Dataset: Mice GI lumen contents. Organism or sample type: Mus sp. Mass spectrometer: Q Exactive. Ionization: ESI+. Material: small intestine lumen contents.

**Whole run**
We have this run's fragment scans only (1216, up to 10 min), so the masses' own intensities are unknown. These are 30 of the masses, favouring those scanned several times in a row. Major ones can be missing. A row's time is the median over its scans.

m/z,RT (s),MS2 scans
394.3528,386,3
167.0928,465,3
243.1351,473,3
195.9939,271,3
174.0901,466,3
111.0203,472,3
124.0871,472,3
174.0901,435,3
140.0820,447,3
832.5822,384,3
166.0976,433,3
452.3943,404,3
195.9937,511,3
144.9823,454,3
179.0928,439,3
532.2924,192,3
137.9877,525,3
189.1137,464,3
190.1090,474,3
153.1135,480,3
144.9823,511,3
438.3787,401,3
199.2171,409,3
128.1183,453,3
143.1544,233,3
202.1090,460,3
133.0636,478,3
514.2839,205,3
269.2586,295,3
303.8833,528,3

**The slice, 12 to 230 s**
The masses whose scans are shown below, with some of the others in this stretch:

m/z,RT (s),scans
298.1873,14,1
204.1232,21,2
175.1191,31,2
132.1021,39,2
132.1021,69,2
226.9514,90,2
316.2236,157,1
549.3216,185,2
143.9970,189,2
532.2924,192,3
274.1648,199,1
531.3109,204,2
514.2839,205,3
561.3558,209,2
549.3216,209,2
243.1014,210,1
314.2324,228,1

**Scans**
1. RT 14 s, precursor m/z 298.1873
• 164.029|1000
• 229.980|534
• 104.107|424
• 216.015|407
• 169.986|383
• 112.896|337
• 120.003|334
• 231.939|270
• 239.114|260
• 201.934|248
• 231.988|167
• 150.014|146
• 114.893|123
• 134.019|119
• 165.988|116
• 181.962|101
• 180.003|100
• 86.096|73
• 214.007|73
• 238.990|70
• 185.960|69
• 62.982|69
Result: Best ion formula, uncertain: C13H24N5O3+. A better scan would help confirm this. Some main peaks are unassigned, so the spectrum may be mixed.

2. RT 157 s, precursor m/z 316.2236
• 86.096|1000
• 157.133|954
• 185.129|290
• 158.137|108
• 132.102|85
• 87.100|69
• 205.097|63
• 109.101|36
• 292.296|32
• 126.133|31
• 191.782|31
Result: C15H30N3O4+; most likely C15H29N3O4 as [M+H]+. No structure assigned. Confidence 0.99.
Structure candidates for C15H29N3O4 [M+H]+, most likely first: Ala-Ile-Ile, CCC(C)C(NC(=O)C(NC(=O)C(C)N)C(C)CC)C(=O)O, p=0.08; Ala-Ile-Leu, CCC(C)C(NC(=O)C(C)N)C(=O)NC(CC(C)C)C(=O)O, p=0.06; Ala-Leu-Ile, CCC(C)C(NC(=O)C(CC(C)C)NC(=O)C(C)N)C(=O)O, p=0.05; Ala-Leu-Leu, CC(C)CC(NC(=O)C(CC(C)C)NC(=O)C(C)N)C(=O)O, p=0.03; not listed, p=0.78
Peak assignments: 86.096 C5H12N+; 132.102 C6H14NO2+; 157.133 C8H17N2O+; 185.129 C9H17N2O2+

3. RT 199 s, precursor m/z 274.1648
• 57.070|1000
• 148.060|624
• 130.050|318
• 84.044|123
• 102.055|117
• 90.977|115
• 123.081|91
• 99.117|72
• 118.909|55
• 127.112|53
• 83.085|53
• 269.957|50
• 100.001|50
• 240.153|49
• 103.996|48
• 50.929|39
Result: C13H24NO5+; most likely C13H23NO5 as [M+H]+. No structure assigned. Confidence 0.98. Class: Carboxylic acids and derivatives.
Structure candidates for C13H23NO5 [M+H]+, most likely first: 2-(2-propylpentanoylamino)pentanedioic acid, CCCC(CCC)C(=O)NC(CCC(=O)O)C(=O)O, p=0.23; 2-(2-ethylhexanoylamino)pentanedioic acid, CCCCC(CC)C(=O)NC(CCC(=O)O)C(=O)O, p=0.06; Glu-C8:0, CCCCCCCC(=O)NC(CCC(=O)O)C(=O)O, p=0.04; not listed, p=0.67
Peak assignments: 57.070 C4H9+; 83.085 C6H11+; 84.044 C4H6NO+; 99.117 C7H15+; 102.055 C4H8NO2+; 123.081 C8H11O+; 127.112 C8H15O+; 130.050 C5H8NO3+; 148.060 C5H10NO4+

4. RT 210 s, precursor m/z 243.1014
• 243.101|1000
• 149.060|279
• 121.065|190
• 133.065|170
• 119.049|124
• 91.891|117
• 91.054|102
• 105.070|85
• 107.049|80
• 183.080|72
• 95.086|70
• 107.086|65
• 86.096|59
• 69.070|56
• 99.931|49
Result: The ion is best explained as C15H15O3+.
Peak assignments: 69.070 C5H9+; 91.054 C7H7+; 95.086 C7H11+; 105.070 C8H9+; 107.049 C7H7O+; 107.086 C8H11+; 119.049 C8H7O+; 121.065 C8H9O+; 133.065 C9H9O+; 149.060 C9H9O2+ (C6H6O lost); 183.080 C13H11O+ (C2H4O2 lost); 243.101 C15H15O3+ (precursor)

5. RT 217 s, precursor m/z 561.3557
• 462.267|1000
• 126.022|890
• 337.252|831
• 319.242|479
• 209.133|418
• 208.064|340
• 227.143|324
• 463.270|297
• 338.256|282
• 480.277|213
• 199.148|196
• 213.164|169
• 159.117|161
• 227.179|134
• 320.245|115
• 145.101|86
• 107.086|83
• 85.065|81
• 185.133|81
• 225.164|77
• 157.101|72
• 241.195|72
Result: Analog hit: Taurocholic acid | CC(CCC(=O)NCCS(=O)(=O)O)C1CCC2C3C(O)CC4CC(O)CCC4(C)C3CC(O)C12C | [M+NH4]+ | delta +28.0313 | +C2H4. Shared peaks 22, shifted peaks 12. That gives C28H49NO7S ([M+NH4]+). The scaffold is a hypothesis.
Peak assignments: 107.086 C8H11+; 126.022 C2H8NO3S+; 145.101 C11H13+; 157.101 C12H13+; 159.117 C12H15+; 185.133 C14H17+; 199.148 C15H19+; 208.064 C7H14NO4S+; 213.164 C16H21+; 225.164 C17H21+; 227.143 C16H19O+; 227.179 C17H23+; 241.195 C18H25+; 319.242 C16H35N2O2S+; 337.252 C16H37N2O3S+; 462.267 C26H40NO4S+; 480.277 C26H42NO5S+

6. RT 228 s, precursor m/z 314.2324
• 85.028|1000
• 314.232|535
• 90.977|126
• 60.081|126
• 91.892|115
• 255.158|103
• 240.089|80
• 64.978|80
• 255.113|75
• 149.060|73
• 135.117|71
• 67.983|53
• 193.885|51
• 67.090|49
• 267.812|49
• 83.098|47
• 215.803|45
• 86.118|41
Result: Fragments are those of a acylcarnitine. Mass fits CAR 10:1, C17H31NO4, as [M+H]+.
Peak assignments: 60.081 C3H10N+; 85.028 C4H5O2+; 135.117 C10H15+; 149.060 C9H9O2+; 255.158 C14H23O4+ (C3H9N lost); 314.232 C17H32NO4+ (precursor)

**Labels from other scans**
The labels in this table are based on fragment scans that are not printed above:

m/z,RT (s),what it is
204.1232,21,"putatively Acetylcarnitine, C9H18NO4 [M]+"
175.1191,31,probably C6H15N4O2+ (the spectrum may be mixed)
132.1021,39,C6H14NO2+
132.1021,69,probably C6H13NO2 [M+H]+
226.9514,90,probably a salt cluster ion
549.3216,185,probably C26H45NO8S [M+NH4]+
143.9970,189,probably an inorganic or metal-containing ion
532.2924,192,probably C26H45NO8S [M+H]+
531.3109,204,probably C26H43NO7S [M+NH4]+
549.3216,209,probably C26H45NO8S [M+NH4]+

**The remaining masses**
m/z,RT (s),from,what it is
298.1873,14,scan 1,tentatively C13H24N5O3+ (the spectrum may be mixed)
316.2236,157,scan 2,probably C15H29N3O4 [M+H]+
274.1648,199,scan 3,probably C13H23NO5 [M+H]+
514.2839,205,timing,probably [M+H]+ of the molecule that gives 531.3109 (C26H43NO7S)
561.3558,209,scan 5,probably C28H49NO7S [M+NH4]+
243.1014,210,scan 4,C15H15O3+
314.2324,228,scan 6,"CAR 10:1, C17H31NO4 [M+H]+"

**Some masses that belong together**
- At 204 s, 2 masses probably come from one molecule, C26H43NO7S: 531.3109 [M+NH4]+ and 514.2839 [M+H]+.